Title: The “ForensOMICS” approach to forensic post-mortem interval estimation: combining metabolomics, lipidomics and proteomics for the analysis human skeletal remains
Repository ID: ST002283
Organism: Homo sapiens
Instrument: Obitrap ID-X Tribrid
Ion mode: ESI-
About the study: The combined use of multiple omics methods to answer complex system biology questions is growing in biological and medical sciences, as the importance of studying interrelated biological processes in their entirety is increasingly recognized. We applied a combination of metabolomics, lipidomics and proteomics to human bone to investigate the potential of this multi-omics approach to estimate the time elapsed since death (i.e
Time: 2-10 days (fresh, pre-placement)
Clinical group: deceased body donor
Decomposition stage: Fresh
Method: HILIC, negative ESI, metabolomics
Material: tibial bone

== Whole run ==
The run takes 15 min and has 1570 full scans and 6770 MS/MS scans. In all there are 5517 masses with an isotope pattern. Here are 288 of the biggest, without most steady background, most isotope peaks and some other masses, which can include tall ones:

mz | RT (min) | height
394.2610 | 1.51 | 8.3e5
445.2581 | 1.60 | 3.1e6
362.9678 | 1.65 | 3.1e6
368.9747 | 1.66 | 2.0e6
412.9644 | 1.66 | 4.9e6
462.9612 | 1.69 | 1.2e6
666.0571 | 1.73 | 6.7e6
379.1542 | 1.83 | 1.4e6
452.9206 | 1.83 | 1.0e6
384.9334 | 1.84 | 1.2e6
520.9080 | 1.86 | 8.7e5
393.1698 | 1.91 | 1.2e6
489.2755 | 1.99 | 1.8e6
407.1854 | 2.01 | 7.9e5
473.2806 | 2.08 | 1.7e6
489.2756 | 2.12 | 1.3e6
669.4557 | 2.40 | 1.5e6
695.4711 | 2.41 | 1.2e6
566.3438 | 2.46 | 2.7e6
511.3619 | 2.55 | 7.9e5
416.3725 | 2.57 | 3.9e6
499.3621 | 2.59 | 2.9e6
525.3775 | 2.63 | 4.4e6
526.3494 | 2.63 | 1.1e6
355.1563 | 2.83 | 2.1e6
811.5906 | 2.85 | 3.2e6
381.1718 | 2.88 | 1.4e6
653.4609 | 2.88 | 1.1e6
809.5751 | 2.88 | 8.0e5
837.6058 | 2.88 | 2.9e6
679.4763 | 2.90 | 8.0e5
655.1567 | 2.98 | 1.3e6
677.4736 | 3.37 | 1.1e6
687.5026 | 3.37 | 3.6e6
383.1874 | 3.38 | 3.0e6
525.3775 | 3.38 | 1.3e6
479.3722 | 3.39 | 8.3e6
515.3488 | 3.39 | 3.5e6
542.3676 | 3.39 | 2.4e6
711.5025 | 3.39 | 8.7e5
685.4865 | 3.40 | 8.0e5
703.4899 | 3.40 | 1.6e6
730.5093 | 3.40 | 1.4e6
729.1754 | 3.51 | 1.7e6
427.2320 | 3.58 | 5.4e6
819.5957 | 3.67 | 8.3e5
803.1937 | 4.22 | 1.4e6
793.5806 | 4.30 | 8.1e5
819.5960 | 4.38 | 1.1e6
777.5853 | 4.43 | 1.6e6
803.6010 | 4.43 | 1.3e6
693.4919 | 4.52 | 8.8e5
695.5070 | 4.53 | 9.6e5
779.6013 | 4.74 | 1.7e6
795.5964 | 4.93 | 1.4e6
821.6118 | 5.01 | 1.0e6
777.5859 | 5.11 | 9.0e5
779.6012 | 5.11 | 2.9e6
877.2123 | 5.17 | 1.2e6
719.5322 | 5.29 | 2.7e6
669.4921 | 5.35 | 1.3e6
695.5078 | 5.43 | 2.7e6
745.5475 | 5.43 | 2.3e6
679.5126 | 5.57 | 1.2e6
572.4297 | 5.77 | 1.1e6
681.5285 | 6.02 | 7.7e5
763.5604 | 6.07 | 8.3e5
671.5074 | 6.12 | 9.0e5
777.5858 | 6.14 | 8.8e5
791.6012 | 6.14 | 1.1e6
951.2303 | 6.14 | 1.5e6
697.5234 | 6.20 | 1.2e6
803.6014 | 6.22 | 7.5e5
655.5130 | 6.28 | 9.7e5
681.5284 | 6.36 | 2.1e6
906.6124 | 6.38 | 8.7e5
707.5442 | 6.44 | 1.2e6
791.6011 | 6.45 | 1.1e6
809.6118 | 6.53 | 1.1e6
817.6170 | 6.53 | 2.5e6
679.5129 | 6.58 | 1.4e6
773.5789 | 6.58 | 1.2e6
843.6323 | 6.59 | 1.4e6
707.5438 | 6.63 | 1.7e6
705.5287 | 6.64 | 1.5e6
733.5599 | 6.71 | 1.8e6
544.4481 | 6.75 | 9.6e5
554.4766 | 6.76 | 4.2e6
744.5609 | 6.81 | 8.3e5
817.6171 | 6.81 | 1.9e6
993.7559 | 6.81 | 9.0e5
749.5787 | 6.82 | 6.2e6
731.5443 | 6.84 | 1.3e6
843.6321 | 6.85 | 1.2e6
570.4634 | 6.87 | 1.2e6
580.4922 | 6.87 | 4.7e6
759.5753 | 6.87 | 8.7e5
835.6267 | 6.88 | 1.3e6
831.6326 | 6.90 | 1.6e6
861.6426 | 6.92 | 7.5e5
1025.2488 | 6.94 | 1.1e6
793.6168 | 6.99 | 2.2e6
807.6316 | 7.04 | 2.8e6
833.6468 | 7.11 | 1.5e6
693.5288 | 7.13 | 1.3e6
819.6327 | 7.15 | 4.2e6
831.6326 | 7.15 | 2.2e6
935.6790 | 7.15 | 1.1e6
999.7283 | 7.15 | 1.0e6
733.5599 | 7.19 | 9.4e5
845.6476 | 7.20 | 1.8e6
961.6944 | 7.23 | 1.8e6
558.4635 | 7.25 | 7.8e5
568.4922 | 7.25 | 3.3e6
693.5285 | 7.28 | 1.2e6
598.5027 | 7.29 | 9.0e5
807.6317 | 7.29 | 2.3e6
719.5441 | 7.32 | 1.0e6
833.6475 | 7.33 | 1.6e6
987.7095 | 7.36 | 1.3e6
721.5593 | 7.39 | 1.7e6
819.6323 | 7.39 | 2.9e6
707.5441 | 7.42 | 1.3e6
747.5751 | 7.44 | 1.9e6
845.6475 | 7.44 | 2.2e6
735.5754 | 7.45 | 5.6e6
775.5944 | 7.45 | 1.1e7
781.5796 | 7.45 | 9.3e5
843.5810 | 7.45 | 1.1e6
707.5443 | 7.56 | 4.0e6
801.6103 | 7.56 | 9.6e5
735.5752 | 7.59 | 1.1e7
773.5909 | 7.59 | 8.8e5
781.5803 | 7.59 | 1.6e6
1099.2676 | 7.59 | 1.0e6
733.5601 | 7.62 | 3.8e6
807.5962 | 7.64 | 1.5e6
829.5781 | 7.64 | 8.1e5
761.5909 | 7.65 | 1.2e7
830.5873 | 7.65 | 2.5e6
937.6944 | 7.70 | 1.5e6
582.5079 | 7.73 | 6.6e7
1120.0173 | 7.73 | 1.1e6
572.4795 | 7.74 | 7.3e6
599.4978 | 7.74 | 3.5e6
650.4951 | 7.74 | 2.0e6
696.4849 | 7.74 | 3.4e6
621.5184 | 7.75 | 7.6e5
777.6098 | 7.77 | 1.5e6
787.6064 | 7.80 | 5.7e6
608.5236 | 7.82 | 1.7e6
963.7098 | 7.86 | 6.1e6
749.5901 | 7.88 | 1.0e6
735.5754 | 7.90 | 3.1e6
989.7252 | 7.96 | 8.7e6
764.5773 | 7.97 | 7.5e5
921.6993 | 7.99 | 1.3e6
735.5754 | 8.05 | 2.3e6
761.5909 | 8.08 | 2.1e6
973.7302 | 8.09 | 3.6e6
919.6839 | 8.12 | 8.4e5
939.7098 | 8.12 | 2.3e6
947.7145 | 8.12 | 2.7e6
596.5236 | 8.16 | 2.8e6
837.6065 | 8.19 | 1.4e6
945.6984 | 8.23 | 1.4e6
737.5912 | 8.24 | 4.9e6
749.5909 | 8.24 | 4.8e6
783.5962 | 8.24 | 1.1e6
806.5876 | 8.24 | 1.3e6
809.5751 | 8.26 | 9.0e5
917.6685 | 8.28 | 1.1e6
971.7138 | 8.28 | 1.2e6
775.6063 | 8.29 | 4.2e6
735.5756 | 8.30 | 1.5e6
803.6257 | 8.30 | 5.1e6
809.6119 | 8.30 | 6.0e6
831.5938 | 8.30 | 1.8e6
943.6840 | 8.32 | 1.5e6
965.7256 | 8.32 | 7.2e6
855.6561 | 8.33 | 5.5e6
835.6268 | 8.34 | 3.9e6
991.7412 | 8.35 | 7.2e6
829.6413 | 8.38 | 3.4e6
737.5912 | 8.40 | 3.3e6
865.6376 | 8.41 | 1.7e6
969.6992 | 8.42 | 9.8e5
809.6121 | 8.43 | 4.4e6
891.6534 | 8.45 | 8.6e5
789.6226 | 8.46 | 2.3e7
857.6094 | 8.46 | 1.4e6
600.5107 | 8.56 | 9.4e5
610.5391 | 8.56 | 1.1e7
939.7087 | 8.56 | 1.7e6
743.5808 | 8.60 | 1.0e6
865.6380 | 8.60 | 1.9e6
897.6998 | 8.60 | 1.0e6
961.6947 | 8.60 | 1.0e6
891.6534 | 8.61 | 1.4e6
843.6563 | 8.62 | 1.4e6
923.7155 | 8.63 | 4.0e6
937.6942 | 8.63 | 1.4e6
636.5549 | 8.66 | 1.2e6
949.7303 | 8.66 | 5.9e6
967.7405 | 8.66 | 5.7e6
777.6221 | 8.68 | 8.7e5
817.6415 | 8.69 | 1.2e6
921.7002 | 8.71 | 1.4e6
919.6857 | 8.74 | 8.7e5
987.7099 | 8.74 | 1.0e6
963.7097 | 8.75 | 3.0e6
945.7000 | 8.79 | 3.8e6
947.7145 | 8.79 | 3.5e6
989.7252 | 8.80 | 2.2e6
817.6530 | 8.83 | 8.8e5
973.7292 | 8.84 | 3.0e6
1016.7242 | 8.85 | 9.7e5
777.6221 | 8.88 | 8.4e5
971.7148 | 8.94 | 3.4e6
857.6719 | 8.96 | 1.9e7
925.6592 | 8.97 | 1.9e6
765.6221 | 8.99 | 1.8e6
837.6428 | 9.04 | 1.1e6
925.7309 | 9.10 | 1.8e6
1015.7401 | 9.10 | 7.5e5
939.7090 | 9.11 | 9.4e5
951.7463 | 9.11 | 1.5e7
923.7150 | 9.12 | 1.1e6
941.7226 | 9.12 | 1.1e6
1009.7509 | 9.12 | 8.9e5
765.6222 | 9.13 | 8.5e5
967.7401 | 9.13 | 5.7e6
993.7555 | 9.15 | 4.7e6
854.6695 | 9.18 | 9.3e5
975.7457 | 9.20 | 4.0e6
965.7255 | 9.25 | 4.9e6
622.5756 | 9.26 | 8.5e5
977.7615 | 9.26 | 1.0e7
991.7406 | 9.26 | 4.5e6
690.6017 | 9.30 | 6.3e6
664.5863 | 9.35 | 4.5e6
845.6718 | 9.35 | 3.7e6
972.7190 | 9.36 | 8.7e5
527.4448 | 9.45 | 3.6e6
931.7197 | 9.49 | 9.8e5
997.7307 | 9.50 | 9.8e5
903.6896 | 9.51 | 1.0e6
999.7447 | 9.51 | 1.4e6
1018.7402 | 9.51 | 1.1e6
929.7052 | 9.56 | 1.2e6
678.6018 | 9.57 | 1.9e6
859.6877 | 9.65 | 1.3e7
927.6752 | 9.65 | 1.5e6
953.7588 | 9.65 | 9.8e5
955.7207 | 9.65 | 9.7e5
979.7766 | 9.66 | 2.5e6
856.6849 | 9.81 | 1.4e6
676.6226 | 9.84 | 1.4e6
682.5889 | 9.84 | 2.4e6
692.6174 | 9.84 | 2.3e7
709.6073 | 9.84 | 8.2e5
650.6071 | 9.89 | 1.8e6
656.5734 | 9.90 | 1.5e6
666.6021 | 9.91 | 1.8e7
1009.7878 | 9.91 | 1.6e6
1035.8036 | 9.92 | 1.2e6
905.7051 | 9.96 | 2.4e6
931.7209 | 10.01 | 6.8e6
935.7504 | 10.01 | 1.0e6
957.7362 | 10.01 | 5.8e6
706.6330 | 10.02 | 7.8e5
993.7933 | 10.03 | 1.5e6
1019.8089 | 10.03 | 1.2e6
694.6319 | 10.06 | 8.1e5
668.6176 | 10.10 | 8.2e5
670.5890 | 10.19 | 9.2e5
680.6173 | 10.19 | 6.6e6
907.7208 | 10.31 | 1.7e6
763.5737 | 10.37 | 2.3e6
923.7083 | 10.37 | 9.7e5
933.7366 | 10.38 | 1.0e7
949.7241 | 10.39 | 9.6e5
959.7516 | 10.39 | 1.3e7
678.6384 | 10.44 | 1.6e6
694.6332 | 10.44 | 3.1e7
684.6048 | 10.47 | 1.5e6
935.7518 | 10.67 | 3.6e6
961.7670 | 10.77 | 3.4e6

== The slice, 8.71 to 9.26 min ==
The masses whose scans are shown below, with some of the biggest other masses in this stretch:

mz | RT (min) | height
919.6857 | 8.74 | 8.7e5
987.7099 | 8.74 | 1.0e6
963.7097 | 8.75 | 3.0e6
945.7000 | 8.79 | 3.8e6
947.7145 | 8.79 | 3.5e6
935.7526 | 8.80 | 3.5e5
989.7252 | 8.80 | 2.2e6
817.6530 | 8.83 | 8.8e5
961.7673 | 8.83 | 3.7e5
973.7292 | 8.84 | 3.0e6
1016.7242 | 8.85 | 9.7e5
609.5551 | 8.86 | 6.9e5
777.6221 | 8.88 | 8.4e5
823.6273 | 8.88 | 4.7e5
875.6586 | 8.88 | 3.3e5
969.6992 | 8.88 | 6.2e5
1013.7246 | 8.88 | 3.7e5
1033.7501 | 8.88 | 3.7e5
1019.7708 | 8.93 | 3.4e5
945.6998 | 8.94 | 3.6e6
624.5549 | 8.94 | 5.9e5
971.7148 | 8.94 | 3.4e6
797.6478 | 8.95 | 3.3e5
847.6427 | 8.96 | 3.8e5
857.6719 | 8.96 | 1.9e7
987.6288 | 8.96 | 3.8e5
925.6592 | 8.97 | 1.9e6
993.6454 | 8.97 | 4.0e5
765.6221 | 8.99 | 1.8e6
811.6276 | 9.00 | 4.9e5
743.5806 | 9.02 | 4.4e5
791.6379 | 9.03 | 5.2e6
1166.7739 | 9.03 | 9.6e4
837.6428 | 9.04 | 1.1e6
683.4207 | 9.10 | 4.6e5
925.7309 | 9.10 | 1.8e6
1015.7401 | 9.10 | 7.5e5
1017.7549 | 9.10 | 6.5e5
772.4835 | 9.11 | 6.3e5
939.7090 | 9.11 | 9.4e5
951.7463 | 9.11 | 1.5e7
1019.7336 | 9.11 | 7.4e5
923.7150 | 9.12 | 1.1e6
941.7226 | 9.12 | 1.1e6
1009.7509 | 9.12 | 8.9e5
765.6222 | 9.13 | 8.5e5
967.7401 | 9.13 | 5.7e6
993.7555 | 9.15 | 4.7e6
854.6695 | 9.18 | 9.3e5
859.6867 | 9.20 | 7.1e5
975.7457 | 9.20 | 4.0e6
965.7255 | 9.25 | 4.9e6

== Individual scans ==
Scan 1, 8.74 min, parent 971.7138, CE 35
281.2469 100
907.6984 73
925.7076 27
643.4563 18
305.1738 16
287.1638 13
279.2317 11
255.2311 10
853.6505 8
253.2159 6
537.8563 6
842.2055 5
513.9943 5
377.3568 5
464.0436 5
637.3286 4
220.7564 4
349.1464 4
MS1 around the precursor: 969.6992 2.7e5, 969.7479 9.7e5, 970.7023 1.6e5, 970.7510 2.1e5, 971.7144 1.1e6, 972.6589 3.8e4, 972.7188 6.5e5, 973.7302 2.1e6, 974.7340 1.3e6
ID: Best ion formula, uncertain: C58H99O11-. Confidence 0.82.
Assigned peaks:
253.2159 C16H29O2-
255.2311 C16H31O2-
279.2317 C18H31O2-
281.2469 C18H33O2-
287.1638 C18H23O3-
305.1738 C18H25O4-
643.4563 C39H63O7-
853.6505 C53H89O8-
907.6984 C57H95O8-
925.7076 C57H97O9-

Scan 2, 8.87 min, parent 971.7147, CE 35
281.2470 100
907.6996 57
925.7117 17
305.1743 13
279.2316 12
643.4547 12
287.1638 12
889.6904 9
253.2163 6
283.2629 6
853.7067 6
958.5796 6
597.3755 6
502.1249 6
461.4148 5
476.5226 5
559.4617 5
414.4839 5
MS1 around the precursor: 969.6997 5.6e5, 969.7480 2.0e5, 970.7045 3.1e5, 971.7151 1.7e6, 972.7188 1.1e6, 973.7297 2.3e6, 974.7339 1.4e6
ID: Best ion formula, uncertain: C58H99O11-. Confidence 0.82.
Assigned peaks:
253.2163 C16H29O2-
279.2316 C18H31O2-
281.2470 C18H33O2-
283.2629 C18H35O2-
287.1638 C18H23O3-
305.1743 C18H25O4-
597.3755 C36H53O7-
643.4547 C39H63O7-
889.6904 C57H93O7-
907.6996 C57H95O8-
925.7117 C57H97O9-

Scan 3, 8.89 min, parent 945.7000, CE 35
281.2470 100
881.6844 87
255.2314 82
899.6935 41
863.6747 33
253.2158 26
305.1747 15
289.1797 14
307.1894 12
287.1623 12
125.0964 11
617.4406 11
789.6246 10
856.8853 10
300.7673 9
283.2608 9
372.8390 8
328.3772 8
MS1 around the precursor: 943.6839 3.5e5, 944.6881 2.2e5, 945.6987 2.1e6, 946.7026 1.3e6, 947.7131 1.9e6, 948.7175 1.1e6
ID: Best ion formula, uncertain: C56H97O11-. Confidence 0.88.
Assigned peaks:
125.0964 C8H13O-
253.2158 C16H29O2-
255.2314 C16H31O2-
281.2470 C18H33O2-
283.2608 C18H35O2-
287.1623 C18H23O3-
289.1797 C18H25O3-
305.1747 C18H25O4-
307.1894 C18H27O4-
617.4406 C37H61O7-
789.6246 C48H85O8-
863.6747 C55H91O7-
881.6844 C55H93O8-
899.6935 C55H95O9-

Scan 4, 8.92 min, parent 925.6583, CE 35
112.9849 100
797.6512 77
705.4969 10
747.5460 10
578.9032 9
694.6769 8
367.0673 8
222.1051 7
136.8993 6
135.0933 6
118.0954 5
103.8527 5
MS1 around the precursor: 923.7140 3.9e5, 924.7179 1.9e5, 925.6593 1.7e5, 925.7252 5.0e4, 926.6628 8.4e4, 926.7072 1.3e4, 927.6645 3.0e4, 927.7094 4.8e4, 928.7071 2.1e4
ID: Composition C49H95N2NaO10P-; not identified further. This ion alone may not settle the call. Confidence 0.91.
Assigned peaks:
112.9849 C2H2NaO4-
694.6769 C46H89NNaO-

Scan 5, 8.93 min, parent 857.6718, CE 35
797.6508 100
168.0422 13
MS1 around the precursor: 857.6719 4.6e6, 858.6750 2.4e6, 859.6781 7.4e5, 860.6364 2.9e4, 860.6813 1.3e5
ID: Lipid SM 42:2;O2 (C47H93N2O6P, [M+HCOO]-); chains and positions are not fixed. Confidence 1.00.
Assigned peaks:
168.0422 C4H11NO4P-
797.6508 C46H90N2O6P-

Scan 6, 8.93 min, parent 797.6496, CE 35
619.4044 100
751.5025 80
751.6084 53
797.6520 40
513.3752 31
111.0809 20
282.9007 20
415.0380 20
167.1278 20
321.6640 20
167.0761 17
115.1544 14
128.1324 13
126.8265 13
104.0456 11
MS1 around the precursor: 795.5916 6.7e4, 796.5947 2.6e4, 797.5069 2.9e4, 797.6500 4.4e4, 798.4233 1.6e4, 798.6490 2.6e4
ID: Comes out with scan 5, whose fragments include this mass, so it may be a piece formed before the scan. Going by this scan only: Composition C46H90N2O6P-; not identified further. This ion alone may not settle the call. Much of the strong signal is not assigned to this ion.

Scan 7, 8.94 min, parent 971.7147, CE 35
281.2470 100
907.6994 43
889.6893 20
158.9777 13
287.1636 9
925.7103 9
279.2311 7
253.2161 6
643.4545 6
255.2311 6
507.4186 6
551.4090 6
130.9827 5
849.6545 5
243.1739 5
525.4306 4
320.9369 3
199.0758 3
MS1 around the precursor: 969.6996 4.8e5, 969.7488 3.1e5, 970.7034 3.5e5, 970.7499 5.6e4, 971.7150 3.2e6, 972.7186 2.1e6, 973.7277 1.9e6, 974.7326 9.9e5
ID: Best ion formula, uncertain: C58H99O11-. Confidence 0.82.
Assigned peaks:
243.1739 C17H23O-
253.2161 C16H29O2-
255.2311 C16H31O2-
279.2311 C18H31O2-
281.2470 C18H33O2-
287.1636 C18H23O3-
507.4186 C35H55O2-
643.4545 C39H63O7-
849.6545 C54H89O7-
889.6893 C57H93O7-
907.6994 C57H95O8-
925.7103 C57H97O9-

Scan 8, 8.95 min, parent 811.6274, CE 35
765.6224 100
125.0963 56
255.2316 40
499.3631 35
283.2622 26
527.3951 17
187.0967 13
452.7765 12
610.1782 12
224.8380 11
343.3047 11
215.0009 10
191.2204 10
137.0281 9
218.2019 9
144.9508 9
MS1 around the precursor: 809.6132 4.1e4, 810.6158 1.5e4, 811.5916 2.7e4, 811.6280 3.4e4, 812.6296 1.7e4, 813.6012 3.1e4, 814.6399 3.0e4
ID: Composition C47H87O10-; not identified further. Confidence 0.99. Class: Glycerolipids.
Assigned peaks:
125.0963 C8H13O-
187.0967 C9H15O4-
255.2316 C16H31O2-
283.2622 C18H35O2-
499.3631 C28H51O7-
527.3951 C30H55O7-
765.6224 C46H85O8-

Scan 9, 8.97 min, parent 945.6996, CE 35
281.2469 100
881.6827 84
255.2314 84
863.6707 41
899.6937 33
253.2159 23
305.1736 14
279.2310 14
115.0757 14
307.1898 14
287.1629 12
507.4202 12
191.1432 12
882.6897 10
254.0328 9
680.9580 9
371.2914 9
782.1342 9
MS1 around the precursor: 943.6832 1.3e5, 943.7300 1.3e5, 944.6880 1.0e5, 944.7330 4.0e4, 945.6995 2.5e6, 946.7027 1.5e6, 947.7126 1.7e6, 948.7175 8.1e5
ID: Best ion formula, uncertain: C56H97O11-. Confidence 0.88.
Assigned peaks:
115.0757 C6H11O2-
191.1432 C13H19O-
253.2159 C16H29O2-
255.2314 C16H31O2-
279.2310 C18H31O2-
281.2469 C18H33O2-
287.1629 C18H23O3-
305.1736 C18H25O4-
307.1898 C18H27O4-
371.2914 C25H39O2-
863.6707 C55H91O7-
881.6827 C55H93O8-
899.6937 C55H95O9-

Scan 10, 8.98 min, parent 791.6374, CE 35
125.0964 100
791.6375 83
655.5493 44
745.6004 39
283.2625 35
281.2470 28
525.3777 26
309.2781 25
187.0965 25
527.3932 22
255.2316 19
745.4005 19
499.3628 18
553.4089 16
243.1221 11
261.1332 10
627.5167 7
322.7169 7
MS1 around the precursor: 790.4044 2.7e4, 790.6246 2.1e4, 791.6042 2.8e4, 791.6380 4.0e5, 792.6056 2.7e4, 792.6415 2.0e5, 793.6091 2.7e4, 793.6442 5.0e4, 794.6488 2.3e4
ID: Best ion formula, uncertain: C48H87O8-.
Assigned peaks:
125.0964 C8H13O-
187.0965 C9H15O4-
243.1221 C12H19O5-
255.2316 C16H31O2-
261.1332 C12H21O6-
281.2470 C18H33O2-
283.2625 C18H35O2-
309.2781 C20H37O2-
499.3628 C28H51O7-
525.3777 C30H53O7-
527.3932 C30H55O7-
553.4089 C32H57O7-
627.5167 C37H71O7-
655.5493 C39H75O7-
745.6004 C46H81O7-
791.6375 C48H87O8- precursor

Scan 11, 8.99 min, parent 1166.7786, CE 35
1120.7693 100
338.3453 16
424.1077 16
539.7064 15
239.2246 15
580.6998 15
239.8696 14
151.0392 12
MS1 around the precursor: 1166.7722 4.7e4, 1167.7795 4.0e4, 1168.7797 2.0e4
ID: Best ion formula, uncertain: C60H112NO20-. Confidence 0.69.
Assigned peaks:
151.0392 C8H7O3-
1120.7693 C59H110NO18-

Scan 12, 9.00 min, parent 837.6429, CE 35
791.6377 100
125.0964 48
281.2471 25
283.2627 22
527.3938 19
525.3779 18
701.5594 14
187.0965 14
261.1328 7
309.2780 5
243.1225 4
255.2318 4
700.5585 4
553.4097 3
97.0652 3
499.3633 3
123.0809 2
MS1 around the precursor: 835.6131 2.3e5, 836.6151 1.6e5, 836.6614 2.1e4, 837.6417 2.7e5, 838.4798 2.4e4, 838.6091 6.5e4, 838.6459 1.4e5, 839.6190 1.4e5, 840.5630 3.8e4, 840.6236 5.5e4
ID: Composition C49H89O10-; not identified further. Confidence 0.97. Class: Glycerolipids.
Assigned peaks:
125.0964 C8H13O-
187.0965 C9H15O4-
243.1225 C12H19O5-
261.1328 C12H21O6-
281.2471 C18H33O2-
283.2627 C18H35O2-
309.2780 C20H37O2-
525.3779 C30H53O7-
527.3938 C30H55O7-
701.5594 C40H77O9-
791.6377 C48H87O8-

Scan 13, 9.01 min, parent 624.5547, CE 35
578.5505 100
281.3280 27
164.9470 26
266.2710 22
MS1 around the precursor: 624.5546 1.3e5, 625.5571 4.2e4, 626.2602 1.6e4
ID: Best ion formula, uncertain: C38H74NO5-. Confidence 0.90. Class: Sphingolipids.
Assigned peaks:
578.5505 C37H72NO3-

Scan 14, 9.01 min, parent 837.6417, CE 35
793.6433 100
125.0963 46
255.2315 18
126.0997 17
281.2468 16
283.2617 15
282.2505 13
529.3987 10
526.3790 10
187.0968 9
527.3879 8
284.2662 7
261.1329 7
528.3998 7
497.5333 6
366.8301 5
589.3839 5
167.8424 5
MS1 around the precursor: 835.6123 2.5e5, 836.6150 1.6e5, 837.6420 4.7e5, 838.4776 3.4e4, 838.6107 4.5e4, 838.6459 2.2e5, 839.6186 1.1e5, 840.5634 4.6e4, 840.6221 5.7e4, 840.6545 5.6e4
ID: Composition C49H89O10-; not identified further. This ion alone may not settle the call.

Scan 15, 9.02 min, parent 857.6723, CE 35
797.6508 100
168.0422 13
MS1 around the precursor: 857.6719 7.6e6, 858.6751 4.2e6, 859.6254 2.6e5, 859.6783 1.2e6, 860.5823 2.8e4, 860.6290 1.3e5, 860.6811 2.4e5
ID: Lipid SM 42:2;O2 (C47H93N2O6P, [M+HCOO]-); chains and positions are not fixed. Confidence 1.00.
Assigned peaks:
168.0422 C4H11NO4P-
797.6508 C46H90N2O6P-

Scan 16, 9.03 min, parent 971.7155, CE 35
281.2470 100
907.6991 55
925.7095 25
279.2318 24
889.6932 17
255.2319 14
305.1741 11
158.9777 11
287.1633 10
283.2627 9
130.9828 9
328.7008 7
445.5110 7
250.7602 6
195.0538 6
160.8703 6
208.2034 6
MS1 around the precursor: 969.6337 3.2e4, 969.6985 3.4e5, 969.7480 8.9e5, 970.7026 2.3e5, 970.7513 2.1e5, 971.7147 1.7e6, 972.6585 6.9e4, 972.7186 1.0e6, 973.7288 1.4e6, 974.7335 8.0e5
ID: Best ion formula, uncertain: C58H99O11-. Confidence 0.82.
Assigned peaks:
255.2319 C16H31O2-
279.2318 C18H31O2-
281.2470 C18H33O2-
283.2627 C18H35O2-
287.1633 C18H23O3-
305.1741 C18H25O4-
889.6932 C57H93O7-
907.6991 C57H95O8-
925.7095 C57H97O9-

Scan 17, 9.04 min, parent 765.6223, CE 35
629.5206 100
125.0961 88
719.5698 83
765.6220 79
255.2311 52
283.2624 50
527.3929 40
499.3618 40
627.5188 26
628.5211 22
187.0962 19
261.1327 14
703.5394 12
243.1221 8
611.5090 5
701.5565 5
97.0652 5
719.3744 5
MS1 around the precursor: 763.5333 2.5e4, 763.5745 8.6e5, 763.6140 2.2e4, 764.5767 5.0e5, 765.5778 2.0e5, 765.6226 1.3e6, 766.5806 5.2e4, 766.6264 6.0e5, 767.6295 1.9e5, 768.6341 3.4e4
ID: Best ion formula, uncertain: C46H85O8-. Confidence 0.58.
Assigned peaks:
97.0652 C6H9O-
125.0961 C8H13O-
187.0962 C9H15O4-
243.1221 C12H19O5-
255.2311 C16H31O2-
261.1327 C12H21O6-
283.2624 C18H35O2-
499.3618 C28H51O7-
527.3929 C30H55O7-
627.5188 C37H71O7-
765.6220 C46H85O8- precursor

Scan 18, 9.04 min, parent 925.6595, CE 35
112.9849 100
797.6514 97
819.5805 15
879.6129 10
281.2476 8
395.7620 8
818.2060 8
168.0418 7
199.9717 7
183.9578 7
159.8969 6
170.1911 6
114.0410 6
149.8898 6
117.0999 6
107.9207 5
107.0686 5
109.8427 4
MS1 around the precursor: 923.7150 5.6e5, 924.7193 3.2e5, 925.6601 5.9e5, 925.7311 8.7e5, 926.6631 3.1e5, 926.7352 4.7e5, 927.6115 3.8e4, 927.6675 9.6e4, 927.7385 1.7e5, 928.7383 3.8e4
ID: Elutes with scan 5, and together they fit one molecule, C47H93N2O6P, as [M+HCOO]- there and [M+HCOO+HCOONa]- here. The ion is then C49H95N2NaO10P-.
Assigned peaks:
112.9849 C2H2NaO4-
170.1911 C11H24N-
199.9717 C4H4NNaO5P-
879.6129 C47H89N2NaO9P-

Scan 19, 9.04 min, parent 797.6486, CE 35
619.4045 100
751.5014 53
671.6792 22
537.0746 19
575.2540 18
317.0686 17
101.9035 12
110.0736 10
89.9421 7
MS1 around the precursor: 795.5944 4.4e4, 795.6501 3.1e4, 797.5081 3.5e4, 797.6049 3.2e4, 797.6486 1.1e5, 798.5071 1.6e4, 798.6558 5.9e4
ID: Appears at about the same time as scan 5, whose fragments include this mass, so it may be a piece broken off in the ion source. Without that clue: Composition C46H90N2O6P-; not identified further. This ion alone may not settle the call. Much of the strong signal is not assigned to this ion.

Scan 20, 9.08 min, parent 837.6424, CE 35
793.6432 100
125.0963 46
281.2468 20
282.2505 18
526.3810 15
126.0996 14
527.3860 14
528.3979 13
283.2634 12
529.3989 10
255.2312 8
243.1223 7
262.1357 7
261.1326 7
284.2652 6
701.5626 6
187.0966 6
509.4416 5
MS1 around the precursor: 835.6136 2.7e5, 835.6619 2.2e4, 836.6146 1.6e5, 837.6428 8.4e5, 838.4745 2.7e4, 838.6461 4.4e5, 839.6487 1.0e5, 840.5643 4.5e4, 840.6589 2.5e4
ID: Composition C49H89O10-; not identified further. This ion alone may not settle the call.

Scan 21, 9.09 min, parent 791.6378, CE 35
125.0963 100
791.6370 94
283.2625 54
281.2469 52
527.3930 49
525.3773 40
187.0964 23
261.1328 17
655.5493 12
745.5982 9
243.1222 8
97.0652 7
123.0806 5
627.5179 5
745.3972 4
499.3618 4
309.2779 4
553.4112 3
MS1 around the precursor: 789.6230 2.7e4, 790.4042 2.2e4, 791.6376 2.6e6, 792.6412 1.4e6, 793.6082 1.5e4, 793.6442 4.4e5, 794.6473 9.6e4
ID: Likely formula C48H88O8 ([M-H]-, ion C48H87O8-). Confidence 0.98. Class: Glycerolipids.
Assigned peaks:
97.0652 C6H9O-
123.0806 C8H11O-
125.0963 C8H13O-
187.0964 C9H15O4-
243.1222 C12H19O5-
261.1328 C12H21O6-
281.2469 C18H33O2-
283.2625 C18H35O2-
525.3773 C30H53O7-
527.3930 C30H55O7-
627.5179 C37H71O7-
655.5493 C39H75O7-
745.5982 C46H81O7-
791.6370 C48H87O8- precursor

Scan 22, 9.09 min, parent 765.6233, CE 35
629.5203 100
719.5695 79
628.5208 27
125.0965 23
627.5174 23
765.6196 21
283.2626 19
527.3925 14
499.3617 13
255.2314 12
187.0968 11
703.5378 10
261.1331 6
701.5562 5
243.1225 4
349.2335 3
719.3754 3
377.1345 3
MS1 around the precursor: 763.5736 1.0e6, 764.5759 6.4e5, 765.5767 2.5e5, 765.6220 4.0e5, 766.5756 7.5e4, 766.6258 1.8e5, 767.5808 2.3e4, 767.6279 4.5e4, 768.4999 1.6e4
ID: Best ion formula, uncertain: C46H85O8-. Much of the strong signal is not assigned to this ion.

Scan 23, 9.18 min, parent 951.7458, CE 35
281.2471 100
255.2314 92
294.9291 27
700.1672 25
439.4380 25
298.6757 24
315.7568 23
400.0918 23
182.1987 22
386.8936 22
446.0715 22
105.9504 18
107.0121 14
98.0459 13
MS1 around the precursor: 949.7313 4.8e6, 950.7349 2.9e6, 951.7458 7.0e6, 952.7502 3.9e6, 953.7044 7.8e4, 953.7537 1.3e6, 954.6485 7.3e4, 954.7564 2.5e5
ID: Best ion formula, uncertain: C56H101O11-. What was isolated is the M+2 isotope of that ion.

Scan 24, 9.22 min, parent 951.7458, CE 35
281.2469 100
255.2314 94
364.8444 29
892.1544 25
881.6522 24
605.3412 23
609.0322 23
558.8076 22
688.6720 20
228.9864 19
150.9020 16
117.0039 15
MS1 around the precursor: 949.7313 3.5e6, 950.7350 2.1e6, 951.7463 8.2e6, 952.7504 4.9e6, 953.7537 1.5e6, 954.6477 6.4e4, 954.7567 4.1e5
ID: Best ion formula, uncertain: C56H101O11-.

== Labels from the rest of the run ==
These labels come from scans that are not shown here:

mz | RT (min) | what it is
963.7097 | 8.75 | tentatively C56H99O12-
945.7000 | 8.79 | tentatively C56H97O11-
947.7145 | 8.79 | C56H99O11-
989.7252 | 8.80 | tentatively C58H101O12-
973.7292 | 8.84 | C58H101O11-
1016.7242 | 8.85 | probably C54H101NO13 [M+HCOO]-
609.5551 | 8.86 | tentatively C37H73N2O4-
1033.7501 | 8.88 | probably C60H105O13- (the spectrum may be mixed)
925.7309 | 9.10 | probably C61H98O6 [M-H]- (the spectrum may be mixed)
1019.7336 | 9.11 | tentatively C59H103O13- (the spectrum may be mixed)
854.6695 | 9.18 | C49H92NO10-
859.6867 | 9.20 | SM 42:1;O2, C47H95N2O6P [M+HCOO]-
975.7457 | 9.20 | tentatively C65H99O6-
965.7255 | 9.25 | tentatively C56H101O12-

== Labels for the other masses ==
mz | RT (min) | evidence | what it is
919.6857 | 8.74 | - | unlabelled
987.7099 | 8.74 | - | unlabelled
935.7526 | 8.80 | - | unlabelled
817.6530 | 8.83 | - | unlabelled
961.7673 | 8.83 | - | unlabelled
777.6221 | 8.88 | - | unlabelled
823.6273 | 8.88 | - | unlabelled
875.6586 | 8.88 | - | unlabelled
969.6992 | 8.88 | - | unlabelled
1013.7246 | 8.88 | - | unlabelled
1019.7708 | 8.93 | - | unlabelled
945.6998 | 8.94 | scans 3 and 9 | tentatively C56H97O11-
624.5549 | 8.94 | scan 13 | tentatively C38H74NO5-
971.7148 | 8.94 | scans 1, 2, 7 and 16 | tentatively C58H99O11-
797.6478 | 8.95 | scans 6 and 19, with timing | C46H90N2O6P-, probably an in-source fragment of the molecule that gives 857.6719 (SM 42:2;O2)
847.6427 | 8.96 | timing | probably [M+Cl]- of the molecule that gives 857.6719 (SM 42:2;O2)
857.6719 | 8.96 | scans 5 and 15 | SM 42:2;O2, C47H93N2O6P [M+HCOO]-
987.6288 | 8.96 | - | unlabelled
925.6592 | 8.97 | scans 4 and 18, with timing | probably [M+HCOO+HCOONa]- of the molecule that gives 857.6719 (SM 42:2;O2)
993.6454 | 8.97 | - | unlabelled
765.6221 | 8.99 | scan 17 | tentatively C46H85O8-
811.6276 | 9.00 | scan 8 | C47H87O10-
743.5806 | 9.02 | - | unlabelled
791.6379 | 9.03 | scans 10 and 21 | probably C48H88O8 [M-H]-
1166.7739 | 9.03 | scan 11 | tentatively C60H112NO20-
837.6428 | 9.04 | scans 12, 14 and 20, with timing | probably [M+HCOO]- of the molecule that gives 791.6379 (C48H88O8)
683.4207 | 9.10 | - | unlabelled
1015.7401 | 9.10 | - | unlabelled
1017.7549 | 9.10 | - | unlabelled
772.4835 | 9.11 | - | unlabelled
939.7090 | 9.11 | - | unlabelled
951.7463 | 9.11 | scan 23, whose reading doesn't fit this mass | unlabelled
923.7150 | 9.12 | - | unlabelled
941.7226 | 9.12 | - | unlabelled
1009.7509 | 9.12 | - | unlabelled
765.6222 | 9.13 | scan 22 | tentatively C46H85O8- (the spectrum may be mixed)
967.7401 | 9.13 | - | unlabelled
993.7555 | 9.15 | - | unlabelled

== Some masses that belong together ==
- At 8.96 min, 4 masses probably come from one molecule, SM 42:2;O2 (C47H93N2O6P): 857.6719 [M+HCOO]-, 847.6427 [M+Cl]-, 925.6592 [M+HCOO+HCOONa]- and 797.6478 fragment.
- At 9.03 min, 2 masses probably come from one molecule, C48H88O8: 791.6379 [M-H]- and 837.6428 [M+HCOO]-.